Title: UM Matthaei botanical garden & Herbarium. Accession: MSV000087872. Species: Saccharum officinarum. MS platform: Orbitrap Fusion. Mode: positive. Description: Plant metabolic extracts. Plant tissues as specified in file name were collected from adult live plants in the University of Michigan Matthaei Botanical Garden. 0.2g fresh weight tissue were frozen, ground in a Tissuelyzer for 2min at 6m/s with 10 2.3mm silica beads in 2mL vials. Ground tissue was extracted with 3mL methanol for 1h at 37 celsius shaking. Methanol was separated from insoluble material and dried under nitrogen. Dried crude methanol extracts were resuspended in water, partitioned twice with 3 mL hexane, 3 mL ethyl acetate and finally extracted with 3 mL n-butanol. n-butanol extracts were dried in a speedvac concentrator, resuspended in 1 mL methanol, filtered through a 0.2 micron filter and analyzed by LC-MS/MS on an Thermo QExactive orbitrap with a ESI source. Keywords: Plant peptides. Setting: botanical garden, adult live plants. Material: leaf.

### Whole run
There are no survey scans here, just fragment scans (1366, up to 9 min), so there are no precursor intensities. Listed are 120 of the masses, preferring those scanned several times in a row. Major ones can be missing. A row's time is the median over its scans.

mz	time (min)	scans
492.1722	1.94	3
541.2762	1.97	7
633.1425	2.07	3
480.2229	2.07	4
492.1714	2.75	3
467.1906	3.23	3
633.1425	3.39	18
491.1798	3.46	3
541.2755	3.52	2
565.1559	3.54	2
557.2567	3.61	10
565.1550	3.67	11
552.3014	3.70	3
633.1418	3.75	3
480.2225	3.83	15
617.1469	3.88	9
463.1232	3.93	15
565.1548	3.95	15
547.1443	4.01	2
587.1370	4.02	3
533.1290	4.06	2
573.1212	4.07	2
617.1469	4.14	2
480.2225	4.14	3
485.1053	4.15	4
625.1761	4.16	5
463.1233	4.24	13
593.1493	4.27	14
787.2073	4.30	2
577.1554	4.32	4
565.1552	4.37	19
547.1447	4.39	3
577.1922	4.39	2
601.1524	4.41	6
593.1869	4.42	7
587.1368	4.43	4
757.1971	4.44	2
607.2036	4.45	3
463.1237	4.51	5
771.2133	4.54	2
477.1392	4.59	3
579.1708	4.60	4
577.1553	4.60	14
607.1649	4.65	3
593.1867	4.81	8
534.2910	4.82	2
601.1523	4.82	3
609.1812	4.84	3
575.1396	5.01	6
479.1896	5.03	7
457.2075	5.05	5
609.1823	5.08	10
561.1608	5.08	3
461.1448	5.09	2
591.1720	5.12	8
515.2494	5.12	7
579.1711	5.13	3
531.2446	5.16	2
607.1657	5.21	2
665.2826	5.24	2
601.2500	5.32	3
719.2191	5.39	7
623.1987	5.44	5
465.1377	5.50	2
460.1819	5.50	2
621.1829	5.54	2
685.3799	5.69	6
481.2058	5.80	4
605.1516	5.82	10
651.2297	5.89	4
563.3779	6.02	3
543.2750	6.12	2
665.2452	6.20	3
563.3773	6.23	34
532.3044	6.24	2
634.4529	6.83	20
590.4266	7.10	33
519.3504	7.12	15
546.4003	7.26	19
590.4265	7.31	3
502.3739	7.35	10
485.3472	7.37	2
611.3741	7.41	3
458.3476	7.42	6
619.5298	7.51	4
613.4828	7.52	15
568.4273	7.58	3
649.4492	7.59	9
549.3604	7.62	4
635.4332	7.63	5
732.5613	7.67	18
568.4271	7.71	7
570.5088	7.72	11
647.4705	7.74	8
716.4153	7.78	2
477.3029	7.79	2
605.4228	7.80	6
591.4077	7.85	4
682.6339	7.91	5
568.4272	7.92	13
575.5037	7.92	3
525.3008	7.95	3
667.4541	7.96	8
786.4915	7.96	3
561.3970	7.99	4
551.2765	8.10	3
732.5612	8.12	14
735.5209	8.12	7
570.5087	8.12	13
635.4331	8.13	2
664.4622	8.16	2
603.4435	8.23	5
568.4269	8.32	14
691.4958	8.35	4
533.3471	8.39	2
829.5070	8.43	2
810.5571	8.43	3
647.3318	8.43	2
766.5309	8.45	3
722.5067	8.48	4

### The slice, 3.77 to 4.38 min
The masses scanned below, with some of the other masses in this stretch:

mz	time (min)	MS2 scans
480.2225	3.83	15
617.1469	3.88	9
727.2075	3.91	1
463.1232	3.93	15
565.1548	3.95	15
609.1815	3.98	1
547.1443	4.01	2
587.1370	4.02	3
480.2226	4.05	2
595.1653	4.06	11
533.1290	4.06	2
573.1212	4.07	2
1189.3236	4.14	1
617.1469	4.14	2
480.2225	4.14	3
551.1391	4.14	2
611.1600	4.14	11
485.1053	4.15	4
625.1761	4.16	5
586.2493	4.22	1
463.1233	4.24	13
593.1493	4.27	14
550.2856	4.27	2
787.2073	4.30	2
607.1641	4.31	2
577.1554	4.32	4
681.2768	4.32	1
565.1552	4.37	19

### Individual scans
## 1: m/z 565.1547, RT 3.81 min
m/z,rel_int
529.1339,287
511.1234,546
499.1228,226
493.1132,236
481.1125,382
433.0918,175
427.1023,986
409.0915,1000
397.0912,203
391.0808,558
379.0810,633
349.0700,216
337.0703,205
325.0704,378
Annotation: Putatively Isoschaftoside (C26H28O14, [M+H]+): O=c1cc(-c2ccc(O)cc2)oc2c(C3OC(CO)C(O)C(O)C3O)c(O)c(C3OCC(O)C(O)C3O)c(O)c12 The isomer Schaftoside (O=c1cc(-c2ccc(O)cc2)oc2c(C3OCC(O)C(O)C3O)c(O)c(C3OC(CO)C(O)C(O)C3O)c(O)c12) fits about as well. (Phenylpropanoids and polyketides > Flavonoids).
Assigned peaks:
- m/z 325.0704 C18H13O6+
- m/z 337.0703 C19H13O6+
- m/z 397.0912 C21H17O8+
- m/z 427.1023 C22H19O9+
- m/z 433.0918 C24H17O8+
- m/z 481.1125 C25H21O10+
- m/z 493.1132 C26H21O10+
- m/z 499.1228 C25H23O11+
- m/z 511.1234 C26H23O11+ (loss of 3 H2O)
- m/z 529.1339 C26H25O12+ (loss of 2 H2O)

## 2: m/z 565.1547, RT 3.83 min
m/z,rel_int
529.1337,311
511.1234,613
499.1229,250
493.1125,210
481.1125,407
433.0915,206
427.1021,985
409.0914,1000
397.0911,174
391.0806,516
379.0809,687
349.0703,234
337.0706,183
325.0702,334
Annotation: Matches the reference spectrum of Isoschaftoside. Formula C26H28O14, ion [M+H]+, structure O=c1cc(-c2ccc(O)cc2)oc2c(C3OC(CO)C(O)C(O)C3O)c(O)c(C3OCC(O)C(O)C3O)c(O)c12. Alternative with the same formula: Schaftoside (O=c1cc(-c2ccc(O)cc2)oc2c(C3OCC(O)C(O)C3O)c(O)c(C3OC(CO)C(O)C(O)C3O)c(O)c12). Compound class: Phenylpropanoids and polyketides > Flavonoids.
Assigned peaks:
- m/z 325.0702 C18H13O6+
- m/z 337.0706 C19H13O6+
- m/z 397.0911 C21H17O8+
- m/z 427.1021 C22H19O9+
- m/z 433.0915 C24H17O8+
- m/z 481.1125 C25H21O10+
- m/z 493.1125 C26H21O10+
- m/z 499.1229 C25H23O11+
- m/z 511.1234 C26H23O11+ (loss of 3 H2O)
- m/z 529.1337 C26H25O12+ (loss of 2 H2O)

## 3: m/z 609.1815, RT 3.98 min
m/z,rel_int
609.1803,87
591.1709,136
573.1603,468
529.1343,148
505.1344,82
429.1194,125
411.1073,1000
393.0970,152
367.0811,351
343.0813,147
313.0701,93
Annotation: Ion C28H33O15+, likely [M+H]+ of C28H32O15; structure open. Likely class: Flavonoids.
Assigned peaks:
- m/z 313.0701 C17H13O6+
- m/z 343.0813 C18H15O7+
- m/z 367.0811 C20H15O7+
- m/z 411.1073 C22H19O8+
- m/z 429.1194 C22H21O9+
- m/z 505.1344 C24H25O12+
- m/z 529.1343 C26H25O12+
- m/z 573.1603 C28H29O13+ (loss of 2 H2O)
- m/z 591.1709 C28H31O14+ (loss of H2O)
- m/z 609.1803 C28H33O15+ precursor

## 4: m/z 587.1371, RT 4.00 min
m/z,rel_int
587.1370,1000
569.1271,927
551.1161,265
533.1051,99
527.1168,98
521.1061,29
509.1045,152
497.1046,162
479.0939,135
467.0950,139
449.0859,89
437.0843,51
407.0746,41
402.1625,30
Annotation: Elutes with scan 1, and together they fit one molecule, C26H28O14, as [M+H]+ there and [M+Na]+ here. From this scan alone: Formula C26H28O14, ion [M+Na]+. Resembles Schaftoside (O=c1cc(-c2ccc(O)cc2)oc2c(C3OCC(O)C(O)C3O)c(O)c(C3OC(CO)C(O)C(O)C3O)c(O)c12) but not peak for peak; possibly an isomer. Alternative with the same formula: Isoschaftoside (O=c1cc(-c2ccc(O)cc2)oc2c(C3OC(CO)C(O)C(O)C3O)c(O)c(C3OCC(O)C(O)C3O)c(O)c12). (Phenylpropanoids and polyketides / Flavonoids).
Assigned peaks:
- m/z 407.0746 C20H16NaO8+
- m/z 437.0843 C21H18NaO9+
- m/z 467.0950 C22H20NaO10+
- m/z 479.0939 C23H20NaO10+
- m/z 497.1046 C23H22NaO11+ (loss of C3H6O3)
- m/z 509.1045 C24H22NaO11+ (loss of C2H6O3)
- m/z 527.1168 C24H24NaO12+ (loss of C2H4O2)
- m/z 569.1271 C26H26NaO13+ (loss of H2O)
- m/z 587.1370 C26H28NaO14+ precursor

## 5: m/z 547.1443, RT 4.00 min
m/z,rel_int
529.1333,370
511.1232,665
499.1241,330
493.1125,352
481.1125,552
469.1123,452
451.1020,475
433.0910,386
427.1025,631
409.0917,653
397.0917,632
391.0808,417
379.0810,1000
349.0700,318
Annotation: Comes out with scan 1, and the two masses fit one molecule, C26H28O14, as [M+H]+ there and [M+H-H2O]+ here. Likely Isoschaftoside, O=c1cc(-c2ccc(O)cc2)oc2c(C3OC(CO)C(O)C(O)C3O)c(O)c(C3OCC(O)C(O)C3O)c(O)c12 or a close isomer (C26H28O14, [M+H-H2O]+). Likely class: Flavonoids.
Assigned peaks:
- m/z 349.0700 C20H13O6+
- m/z 379.0810 C21H15O7+
- m/z 397.0917 C21H17O8+
- m/z 409.0917 C22H17O8+
- m/z 427.1025 C22H19O9+
- m/z 433.0910 C24H17O8+
- m/z 451.1020 C24H19O9+
- m/z 469.1123 C24H21O10+ (loss of C2H6O3)
- m/z 481.1125 C25H21O10+
- m/z 493.1125 C26H21O10+ (loss of 3 H2O)
- m/z 499.1241 C25H23O11+ (loss of CH4O2)
- m/z 511.1232 C26H23O11+ (loss of 2 H2O)
- m/z 529.1333 C26H25O12+ (loss of H2O)

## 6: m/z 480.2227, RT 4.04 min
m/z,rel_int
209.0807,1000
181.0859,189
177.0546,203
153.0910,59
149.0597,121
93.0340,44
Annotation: Ion C24H34NO9+, likely [M+NH4]+ of C24H30O9; structure open.
Assigned peaks:
- m/z 93.0340 C6H5O+
- m/z 149.0597 C9H9O2+
- m/z 153.0910 C9H13O2+
- m/z 177.0546 C10H9O3+
- m/z 181.0859 C10H13O3+
- m/z 209.0807 C11H13O4+

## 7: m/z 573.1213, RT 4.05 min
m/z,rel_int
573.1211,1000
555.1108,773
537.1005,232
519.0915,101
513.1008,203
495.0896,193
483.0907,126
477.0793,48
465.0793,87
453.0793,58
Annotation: [M+Na]+ of C25H26O14; a weak lead is 6,8-Di-C-arabionopyranosylluteolin, O=c1cc(-c2ccc(O)c(O)c2)oc2c(C3OCC(O)C(O)C3O)c(O)c(C3OCC(O)C(O)C3O)c(O)c12 or something close to it.
Assigned peaks:
- m/z 453.0793 C21H18NaO10+
- m/z 465.0793 C22H18NaO10+
- m/z 495.0896 C23H20NaO11+ (loss of C2H6O3)
- m/z 513.1008 C23H22NaO12+ (loss of C2H4O2)
- m/z 555.1108 C25H24NaO13+ (loss of H2O)
- m/z 573.1211 C25H26NaO14+ precursor
Chance of each structure for C25H26O14 [M+Na]+:
- 6,8-Di-C-arabionopyranosylluteolin, O=c1cc(-c2ccc(O)c(O)c2)oc2c(C3OCC(O)C(O)C3O)c(O)c(C3OCC(O)C(O)C3O)c(O)c12 (19%)
- not listed (81%)

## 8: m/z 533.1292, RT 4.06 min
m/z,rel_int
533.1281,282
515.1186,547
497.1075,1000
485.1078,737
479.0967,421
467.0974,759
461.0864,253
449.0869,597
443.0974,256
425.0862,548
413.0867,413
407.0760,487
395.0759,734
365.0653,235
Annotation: Composition C25H25O13+; not identified further. Likely class: Flavonoids.
Assigned peaks:
- m/z 365.0653 C20H13O7+
- m/z 395.0759 C21H15O8+
- m/z 407.0760 C22H15O8+
- m/z 413.0867 C21H17O9+
- m/z 425.0862 C22H17O9+
- m/z 443.0974 C22H19O10+ (loss of C3H6O3)
- m/z 449.0869 C24H17O9+
- m/z 461.0864 C25H17O9+
- m/z 467.0974 C24H19O10+
- m/z 479.0967 C25H19O10+ (loss of 3 H2O)
- m/z 485.1078 C24H21O11+ (loss of CH4O2)
- m/z 497.1075 C25H21O11+ (loss of 2 H2O)
- m/z 515.1186 C25H23O12+ (loss of H2O)
- m/z 533.1281 C25H25O13+ precursor

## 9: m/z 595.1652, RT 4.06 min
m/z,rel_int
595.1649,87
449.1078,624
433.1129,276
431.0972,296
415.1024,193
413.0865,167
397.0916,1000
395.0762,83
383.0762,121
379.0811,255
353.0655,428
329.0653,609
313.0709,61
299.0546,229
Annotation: Composition C27H31O15+; not identified further.
Assigned peaks:
- m/z 299.0546 C16H11O6+
- m/z 313.0709 C17H13O6+
- m/z 329.0653 C17H13O7+
- m/z 353.0655 C19H13O7+
- m/z 383.0762 C20H15O8+
- m/z 397.0916 C21H17O8+
- m/z 413.0865 C21H17O9+
- m/z 415.1024 C21H19O9+
- m/z 431.0972 C21H19O10+
- m/z 433.1129 C21H21O10+
- m/z 449.1078 C21H21O11+
- m/z 595.1649 C27H31O15+ precursor

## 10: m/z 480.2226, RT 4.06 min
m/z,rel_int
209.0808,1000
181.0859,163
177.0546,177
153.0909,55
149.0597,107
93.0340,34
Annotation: Ion C24H34NO9+, likely [M+NH4]+ of C24H30O9; structure open.
Assigned peaks:
- m/z 149.0597 C9H9O2+
- m/z 153.0909 C9H13O2+
- m/z 177.0546 C10H9O3+
- m/z 181.0859 C10H13O3+
- m/z 209.0808 C11H13O4+

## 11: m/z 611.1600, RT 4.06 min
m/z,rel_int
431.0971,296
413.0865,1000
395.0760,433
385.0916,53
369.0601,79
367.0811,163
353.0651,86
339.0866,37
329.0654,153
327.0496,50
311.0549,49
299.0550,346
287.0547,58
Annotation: Composition C27H31O16+; not identified further. Likely class: Flavonoids.
Assigned peaks:
- m/z 287.0547 C15H11O6+
- m/z 299.0550 C16H11O6+
- m/z 311.0549 C17H11O6+
- m/z 327.0496 C17H11O7+
- m/z 329.0654 C17H13O7+
- m/z 353.0651 C19H13O7+
- m/z 367.0811 C20H15O7+
- m/z 369.0601 C19H13O8+
- m/z 385.0916 C20H17O8+
- m/z 413.0865 C21H17O9+
- m/z 431.0971 C21H19O10+

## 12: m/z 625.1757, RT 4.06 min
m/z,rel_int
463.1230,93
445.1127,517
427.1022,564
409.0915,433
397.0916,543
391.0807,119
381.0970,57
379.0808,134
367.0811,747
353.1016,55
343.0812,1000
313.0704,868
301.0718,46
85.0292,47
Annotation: Composition C28H33O16+; not identified further. Likely class: Flavonoids.
Assigned peaks:
- m/z 85.0292 C4H5O2+
- m/z 301.0718 C16H13O6+
- m/z 313.0704 C17H13O6+
- m/z 343.0812 C18H15O7+
- m/z 353.1016 C20H17O6+
- m/z 367.0811 C20H15O7+
- m/z 381.0970 C21H17O7+
- m/z 397.0916 C21H17O8+
- m/z 427.1022 C22H19O9+
- m/z 445.1127 C22H21O10+
- m/z 463.1230 C22H23O11+

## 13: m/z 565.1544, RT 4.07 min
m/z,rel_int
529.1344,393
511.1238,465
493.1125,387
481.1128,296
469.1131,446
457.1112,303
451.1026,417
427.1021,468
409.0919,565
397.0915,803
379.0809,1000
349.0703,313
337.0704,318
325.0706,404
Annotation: Composition C26H29O14+; not identified further. Likely class: Flavonoids.
Assigned peaks:
- m/z 325.0706 C18H13O6+
- m/z 337.0704 C19H13O6+
- m/z 397.0915 C21H17O8+
- m/z 427.1021 C22H19O9+
- m/z 451.1026 C24H19O9+
- m/z 457.1112 C23H21O10+
- m/z 469.1131 C24H21O10+
- m/z 481.1128 C25H21O10+
- m/z 493.1125 C26H21O10+
- m/z 511.1238 C26H23O11+ (loss of 3 H2O)
- m/z 529.1344 C26H25O12+ (loss of 2 H2O)

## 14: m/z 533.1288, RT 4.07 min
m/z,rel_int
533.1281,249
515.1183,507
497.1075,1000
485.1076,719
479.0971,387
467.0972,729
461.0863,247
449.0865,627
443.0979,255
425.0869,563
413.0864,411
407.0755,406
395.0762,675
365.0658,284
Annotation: Composition C25H25O13+; not identified further. Likely class: Flavonoids.
Assigned peaks:
- m/z 365.0658 C20H13O7+
- m/z 395.0762 C21H15O8+
- m/z 407.0755 C22H15O8+
- m/z 413.0864 C21H17O9+
- m/z 425.0869 C22H17O9+
- m/z 443.0979 C22H19O10+ (loss of C3H6O3)
- m/z 449.0865 C24H17O9+
- m/z 461.0863 C25H17O9+
- m/z 467.0972 C24H19O10+
- m/z 479.0971 C25H19O10+ (loss of 3 H2O)
- m/z 485.1076 C24H21O11+ (loss of CH4O2)
- m/z 497.1075 C25H21O11+ (loss of 2 H2O)
- m/z 515.1183 C25H23O12+ (loss of H2O)
- m/z 533.1281 C25H25O13+ precursor

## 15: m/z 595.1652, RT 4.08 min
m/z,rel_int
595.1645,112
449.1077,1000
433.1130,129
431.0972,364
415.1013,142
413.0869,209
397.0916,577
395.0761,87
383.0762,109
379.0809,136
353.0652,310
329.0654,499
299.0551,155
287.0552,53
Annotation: Composition C27H31O15+; not identified further.
Assigned peaks:
- m/z 287.0552 C15H11O6+
- m/z 299.0551 C16H11O6+
- m/z 329.0654 C17H13O7+
- m/z 353.0652 C19H13O7+
- m/z 383.0762 C20H15O8+
- m/z 397.0916 C21H17O8+
- m/z 413.0869 C21H17O9+
- m/z 415.1013 C21H19O9+
- m/z 431.0972 C21H19O10+
- m/z 433.1130 C21H21O10+
- m/z 449.1077 C21H21O11+
- m/z 595.1645 C27H31O15+ precursor

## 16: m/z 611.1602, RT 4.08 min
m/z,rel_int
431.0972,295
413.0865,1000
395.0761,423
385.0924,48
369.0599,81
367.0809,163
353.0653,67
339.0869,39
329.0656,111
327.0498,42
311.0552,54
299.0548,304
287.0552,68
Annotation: Composition C27H31O16+; not identified further. Likely class: Flavonoids.
Assigned peaks:
- m/z 287.0552 C15H11O6+
- m/z 299.0548 C16H11O6+
- m/z 311.0552 C17H11O6+
- m/z 327.0498 C17H11O7+
- m/z 329.0656 C17H13O7+
- m/z 353.0653 C19H13O7+
- m/z 367.0809 C20H15O7+
- m/z 369.0599 C19H13O8+
- m/z 385.0924 C20H17O8+
- m/z 413.0865 C21H17O9+
- m/z 431.0972 C21H19O10+

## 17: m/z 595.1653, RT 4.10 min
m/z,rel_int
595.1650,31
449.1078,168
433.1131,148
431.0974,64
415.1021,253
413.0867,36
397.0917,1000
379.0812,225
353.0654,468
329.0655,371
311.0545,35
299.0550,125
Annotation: Composition C27H31O15+; not identified further. Likely class: Flavonoids.
Assigned peaks:
- m/z 299.0550 C16H11O6+
- m/z 329.0655 C17H13O7+
- m/z 353.0654 C19H13O7+
- m/z 397.0917 C21H17O8+
- m/z 415.1021 C21H19O9+
- m/z 431.0974 C21H19O10+
- m/z 433.1131 C21H21O10+
- m/z 449.1078 C21H21O11+
- m/z 595.1650 C27H31O15+ precursor

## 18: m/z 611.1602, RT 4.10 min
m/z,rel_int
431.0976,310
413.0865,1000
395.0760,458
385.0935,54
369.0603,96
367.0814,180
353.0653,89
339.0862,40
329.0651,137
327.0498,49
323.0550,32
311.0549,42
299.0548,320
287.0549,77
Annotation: Composition C27H31O16+; not identified further. Likely class: Flavonoids.
Assigned peaks:
- m/z 287.0549 C15H11O6+
- m/z 299.0548 C16H11O6+
- m/z 311.0549 C17H11O6+
- m/z 327.0498 C17H11O7+
- m/z 329.0651 C17H13O7+
- m/z 339.0862 C19H15O6+
- m/z 353.0653 C19H13O7+
- m/z 367.0814 C20H15O7+
- m/z 369.0603 C19H13O8+
- m/z 385.0935 C20H17O8+
- m/z 413.0865 C21H17O9+
- m/z 431.0976 C21H19O10+

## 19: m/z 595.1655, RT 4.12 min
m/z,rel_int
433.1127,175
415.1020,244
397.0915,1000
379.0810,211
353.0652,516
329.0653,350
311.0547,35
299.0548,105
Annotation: Composition C27H31O15+; not identified further.
Assigned peaks:
- m/z 299.0548 C16H11O6+
- m/z 329.0653 C17H13O7+
- m/z 353.0652 C19H13O7+
- m/z 397.0915 C21H17O8+
- m/z 415.1020 C21H19O9+
- m/z 433.1127 C21H21O10+

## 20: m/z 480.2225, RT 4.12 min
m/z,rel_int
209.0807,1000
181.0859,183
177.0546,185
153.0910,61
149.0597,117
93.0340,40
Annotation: Ion C24H34NO9+, likely [M+NH4]+ of C24H30O9; structure open.
Assigned peaks:
- m/z 149.0597 C9H9O2+
- m/z 153.0910 C9H13O2+
- m/z 177.0546 C10H9O3+
- m/z 181.0859 C10H13O3+
- m/z 209.0807 C11H13O4+

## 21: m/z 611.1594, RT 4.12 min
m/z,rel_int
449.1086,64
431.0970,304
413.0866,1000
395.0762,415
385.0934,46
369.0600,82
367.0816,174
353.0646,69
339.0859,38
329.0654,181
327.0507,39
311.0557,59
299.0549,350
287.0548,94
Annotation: Composition C27H31O16+; not identified further. Likely class: Flavonoids.
Assigned peaks:
- m/z 287.0548 C15H11O6+
- m/z 299.0549 C16H11O6+
- m/z 311.0557 C17H11O6+
- m/z 329.0654 C17H13O7+
- m/z 353.0646 C19H13O7+
- m/z 367.0816 C20H15O7+
- m/z 369.0600 C19H13O8+
- m/z 385.0934 C20H17O8+
- m/z 413.0866 C21H17O9+
- m/z 431.0970 C21H19O10+
- m/z 449.1086 C21H21O11+

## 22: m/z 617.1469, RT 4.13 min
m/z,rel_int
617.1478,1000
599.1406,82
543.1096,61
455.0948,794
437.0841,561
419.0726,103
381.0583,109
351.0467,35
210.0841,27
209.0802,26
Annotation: Likely Saponarin, O=c1cc(-c2ccc(O)cc2)oc2cc(OC3OC(CO)C(O)C(O)C3O)c(C3OC(CO)C(O)C(O)C3O)c(O)c12 or a close isomer (C27H30O15, [M+Na]+). Likely class: Flavonoids.
Assigned peaks:
- m/z 351.0467 C17H12NaO7+
- m/z 381.0583 C18H14NaO8+
- m/z 419.0726 C21H16NaO8+
- m/z 437.0841 C21H18NaO9+
- m/z 455.0948 C21H20NaO10+
- m/z 543.1096 C24H24NaO13+ (loss of C3H6O2)
- m/z 599.1406 C27H28NaO14+ (loss of H2O)
- m/z 617.1478 C27H30NaO15+ precursor
Chance of each structure for C27H30O15 [M+Na]+:
- Saponarin, O=c1cc(-c2ccc(O)cc2)oc2cc(OC3OC(CO)C(O)C(O)C3O)c(C3OC(CO)C(O)C(O)C3O)c(O)c12 (49%)
- Meloside A, O=c1cc(-c2ccc(O)cc2)oc2cc(O)c(C3OC(CO)C(O)C(O)C3OC3OC(CO)C(O)C(O)C3O)c(O)c12 (10%)
- not listed (41%)

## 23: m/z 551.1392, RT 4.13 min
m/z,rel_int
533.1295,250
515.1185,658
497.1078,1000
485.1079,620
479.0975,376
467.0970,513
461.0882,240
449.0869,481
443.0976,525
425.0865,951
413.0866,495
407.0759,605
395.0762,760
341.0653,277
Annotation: Ion C25H27O14+, likely [M+H]+ of C25H26O14; structure open. Likely class: Flavonoids.
Assigned peaks:
- m/z 341.0653 C18H13O7+
- m/z 407.0759 C22H15O8+
- m/z 413.0866 C21H17O9+
- m/z 425.0865 C22H17O9+
- m/z 443.0976 C22H19O10+
- m/z 449.0869 C24H17O9+
- m/z 461.0882 C25H17O9+
- m/z 467.0970 C24H19O10+
- m/z 479.0975 C25H19O10+
- m/z 485.1079 C24H21O11+
- m/z 497.1078 C25H21O11+ (loss of 3 H2O)
- m/z 515.1185 C25H23O12+ (loss of 2 H2O)
- m/z 533.1295 C25H25O13+ (loss of H2O)
Chance of each structure for C25H26O14 [M+H]+:
- 6,8-Di-C-arabionopyranosylluteolin, O=c1cc(-c2ccc(O)c(O)c2)oc2c(C3OCC(O)C(O)C3O)c(O)c(C3OCC(O)C(O)C3O)c(O)c12 (20%)
- not listed (80%)

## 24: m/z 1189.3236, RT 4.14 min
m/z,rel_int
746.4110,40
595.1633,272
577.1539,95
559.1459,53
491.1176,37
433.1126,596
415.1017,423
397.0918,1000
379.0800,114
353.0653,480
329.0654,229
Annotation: Comes out with scan 22, and the two masses fit one molecule, C27H30O15, as [M+Na]+ there and [2M+H]+ here. The ion is then C54H61O30+.
Assigned peaks:
- m/z 329.0654 C17H13O7+
- m/z 353.0653 C19H13O7+
- m/z 379.0800 C21H15O7+
- m/z 397.0918 C21H17O8+
- m/z 415.1017 C21H19O9+
- m/z 433.1126 C21H21O10+

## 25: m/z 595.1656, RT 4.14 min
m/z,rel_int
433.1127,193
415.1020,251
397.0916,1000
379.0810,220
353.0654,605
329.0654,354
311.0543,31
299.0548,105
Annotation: Level 3: related to the [M+H]+ ion of a known compound, CC1OC(Oc2cc(O)c3c(=O)cc(-c4ccc(O)cc4)oc3c2C2OC(CO)C(O)C(O)C2O)C(O)C(O)C1O, with +O (+15.9949 Da). Ion C27H31O15+, neutral C27H30O15. Treat the relationship as a lead only.
Assigned peaks:
- m/z 299.0548 C16H11O6+
- m/z 311.0543 C17H11O6+
- m/z 329.0654 C17H13O7+
- m/z 353.0654 C19H13O7+
- m/z 397.0916 C21H17O8+
- m/z 415.1020 C21H19O9+
- m/z 433.1127 C21H21O10+

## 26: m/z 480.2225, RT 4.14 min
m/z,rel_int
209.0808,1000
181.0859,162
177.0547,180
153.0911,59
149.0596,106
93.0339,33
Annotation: Ion C24H34NO9+, likely [M+NH4]+ of C24H30O9; structure open.
Assigned peaks:
- m/z 149.0596 C9H9O2+
- m/z 153.0911 C9H13O2+
- m/z 177.0547 C10H9O3+
- m/z 181.0859 C10H13O3+
- m/z 209.0808 C11H13O4+

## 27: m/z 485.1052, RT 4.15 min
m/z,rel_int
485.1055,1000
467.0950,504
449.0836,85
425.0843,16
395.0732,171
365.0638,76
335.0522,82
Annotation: Composition C22H22NaO11+; not identified further.
Assigned peaks:
- m/z 335.0522 C17H12NaO6+
- m/z 365.0638 C18H14NaO7+
- m/z 395.0732 C19H16NaO8+ (loss of C3H6O3)
- m/z 467.0950 C22H20NaO10+ (loss of H2O)
- m/z 485.1055 C22H22NaO11+ precursor

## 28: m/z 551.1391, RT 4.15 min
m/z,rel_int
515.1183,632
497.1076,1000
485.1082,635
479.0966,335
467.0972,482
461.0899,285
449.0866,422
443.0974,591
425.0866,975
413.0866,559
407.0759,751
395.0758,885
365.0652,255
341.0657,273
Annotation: Ion C25H27O14+, likely [M+H]+ of C25H26O14; structure open. Likely class: Flavonoids.
Assigned peaks:
- m/z 341.0657 C18H13O7+
- m/z 407.0759 C22H15O8+
- m/z 413.0866 C21H17O9+
- m/z 425.0866 C22H17O9+
- m/z 443.0974 C22H19O10+
- m/z 449.0866 C24H17O9+
- m/z 467.0972 C24H19O10+
- m/z 479.0966 C25H19O10+
- m/z 485.1082 C24H21O11+
- m/z 497.1076 C25H21O11+ (loss of 3 H2O)
- m/z 515.1183 C25H23O12+ (loss of 2 H2O)
Chance of each structure for C25H26O14 [M+H]+:
- 6,8-Di-C-arabionopyranosylluteolin, O=c1cc(-c2ccc(O)c(O)c2)oc2c(C3OCC(O)C(O)C3O)c(O)c(C3OCC(O)C(O)C3O)c(O)c12 (20%)
- not listed (80%)

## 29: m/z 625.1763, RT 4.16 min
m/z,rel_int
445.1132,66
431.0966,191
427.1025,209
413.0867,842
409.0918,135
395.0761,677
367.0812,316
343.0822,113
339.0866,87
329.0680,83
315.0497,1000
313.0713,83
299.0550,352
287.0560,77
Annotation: Composition C28H33O16+; not identified further.
Assigned peaks:
- m/z 287.0560 C15H11O6+
- m/z 299.0550 C16H11O6+
- m/z 313.0713 C17H13O6+
- m/z 315.0497 C16H11O7+
- m/z 339.0866 C19H15O6+
- m/z 343.0822 C18H15O7+
- m/z 367.0812 C20H15O7+
- m/z 413.0867 C21H17O9+
- m/z 427.1025 C22H19O9+
- m/z 431.0966 C21H19O10+
- m/z 445.1132 C22H21O10+

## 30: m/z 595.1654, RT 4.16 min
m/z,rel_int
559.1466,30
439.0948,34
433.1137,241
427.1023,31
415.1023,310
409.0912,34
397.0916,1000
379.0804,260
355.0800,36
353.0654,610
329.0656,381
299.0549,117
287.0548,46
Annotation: Composition C27H31O15+; not identified further.
Assigned peaks:
- m/z 287.0548 C15H11O6+
- m/z 299.0549 C16H11O6+
- m/z 329.0656 C17H13O7+
- m/z 353.0654 C19H13O7+
- m/z 397.0916 C21H17O8+
- m/z 415.1023 C21H19O9+
- m/z 433.1137 C21H21O10+

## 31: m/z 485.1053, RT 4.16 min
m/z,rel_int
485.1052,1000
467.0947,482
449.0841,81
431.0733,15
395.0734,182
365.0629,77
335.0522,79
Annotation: Composition C22H22NaO11+; not identified further.
Assigned peaks:
- m/z 335.0522 C17H12NaO6+
- m/z 365.0629 C18H14NaO7+
- m/z 395.0734 C19H16NaO8+ (loss of C3H6O3)
- m/z 467.0947 C22H20NaO10+ (loss of H2O)
- m/z 485.1052 C22H22NaO11+ precursor

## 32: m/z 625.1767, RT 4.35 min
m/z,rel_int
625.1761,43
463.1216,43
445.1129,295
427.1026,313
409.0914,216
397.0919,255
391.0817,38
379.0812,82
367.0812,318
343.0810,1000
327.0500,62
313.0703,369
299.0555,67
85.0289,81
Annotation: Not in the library, but it fragments like Anomaloflavone (COc1ccc(-c2cc(=O)c3c(O)c(C4OC(CO)C(O)C(OC5OC(CO)C(O)C(O)C5O)C4O)c(O)cc3o2)cc1) offset by +15.9949 = +O. Ion C28H33O16+, neutral C28H32O16. Reads as an extra oxygen (hydroxylated or oxidized form). The scaffold is a hypothesis.
Assigned peaks:
- m/z 313.0703 C17H13O6+
- m/z 343.0810 C18H15O7+
- m/z 367.0812 C20H15O7+
- m/z 397.0919 C21H17O8+
- m/z 427.1026 C22H19O9+
- m/z 445.1129 C22H21O10+
- m/z 463.1216 C22H23O11+
- m/z 625.1761 C28H33O16+ precursor

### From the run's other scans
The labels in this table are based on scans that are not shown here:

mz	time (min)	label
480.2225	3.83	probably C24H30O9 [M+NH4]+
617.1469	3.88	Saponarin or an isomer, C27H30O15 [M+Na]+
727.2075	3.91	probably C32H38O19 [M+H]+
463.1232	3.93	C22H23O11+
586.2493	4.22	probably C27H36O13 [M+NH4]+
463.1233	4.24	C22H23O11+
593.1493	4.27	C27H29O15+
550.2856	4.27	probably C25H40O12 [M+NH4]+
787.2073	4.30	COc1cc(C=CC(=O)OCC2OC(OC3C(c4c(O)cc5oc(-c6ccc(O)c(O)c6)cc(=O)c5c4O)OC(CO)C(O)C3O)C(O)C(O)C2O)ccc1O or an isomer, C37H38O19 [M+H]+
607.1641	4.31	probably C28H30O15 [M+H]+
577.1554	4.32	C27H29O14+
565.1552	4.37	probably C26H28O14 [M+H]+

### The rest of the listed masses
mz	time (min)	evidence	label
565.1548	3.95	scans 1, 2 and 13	putatively Isoschaftoside or an isomer, C26H28O14 [M+H]+
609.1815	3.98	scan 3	probably C28H32O15 [M+H]+
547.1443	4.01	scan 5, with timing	probably [M+H-H2O]+ of the molecule that gives 565.1548 (putatively Isoschaftoside or an isomer)
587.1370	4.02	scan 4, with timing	tentatively Schaftoside or an isomer, C26H28O14 [M+Na]+, though it may just be [M+Na]+ of the molecule that gives 565.1548 (putatively Isoschaftoside or an isomer)
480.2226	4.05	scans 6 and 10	probably C24H30O9 [M+NH4]+
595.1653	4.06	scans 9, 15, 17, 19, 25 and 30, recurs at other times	probably C27H30O15 [M+H]+ (perhaps background, or a peak's tail)
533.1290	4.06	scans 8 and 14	C25H25O13+
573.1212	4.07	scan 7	tentatively 6,8-Di-C-arabionopyranosylluteolin or an isomer, C25H26O14 [M+Na]+
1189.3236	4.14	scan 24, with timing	probably [2M+H]+ of the molecule that gives 617.1469 (likely Saponarin or an isomer)
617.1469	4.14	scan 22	likely Saponarin or an isomer, C27H30O15 [M+Na]+
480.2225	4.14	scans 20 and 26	probably C24H30O9 [M+NH4]+
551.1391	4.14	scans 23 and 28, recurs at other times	probably C25H26O14 [M+H]+ (perhaps background, or a peak's tail)
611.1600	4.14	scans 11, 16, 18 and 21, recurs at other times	C27H31O16+ (perhaps background, or a peak's tail)
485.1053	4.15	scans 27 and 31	C22H22NaO11+
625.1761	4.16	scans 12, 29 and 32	C28H33O16+
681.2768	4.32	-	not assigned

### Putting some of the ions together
- At 3.95 min, 2 masses probably come from one molecule, putatively Isoschaftoside or an isomer (C26H28O14): 565.1548 [M+H]+ and 547.1443 [M+H-H2O]+.
- At 4.14 min, 2 masses probably come from one molecule, likely Saponarin or an isomer (C27H30O15): 617.1469 [M+Na]+ and 1189.3236 [2M+H]+.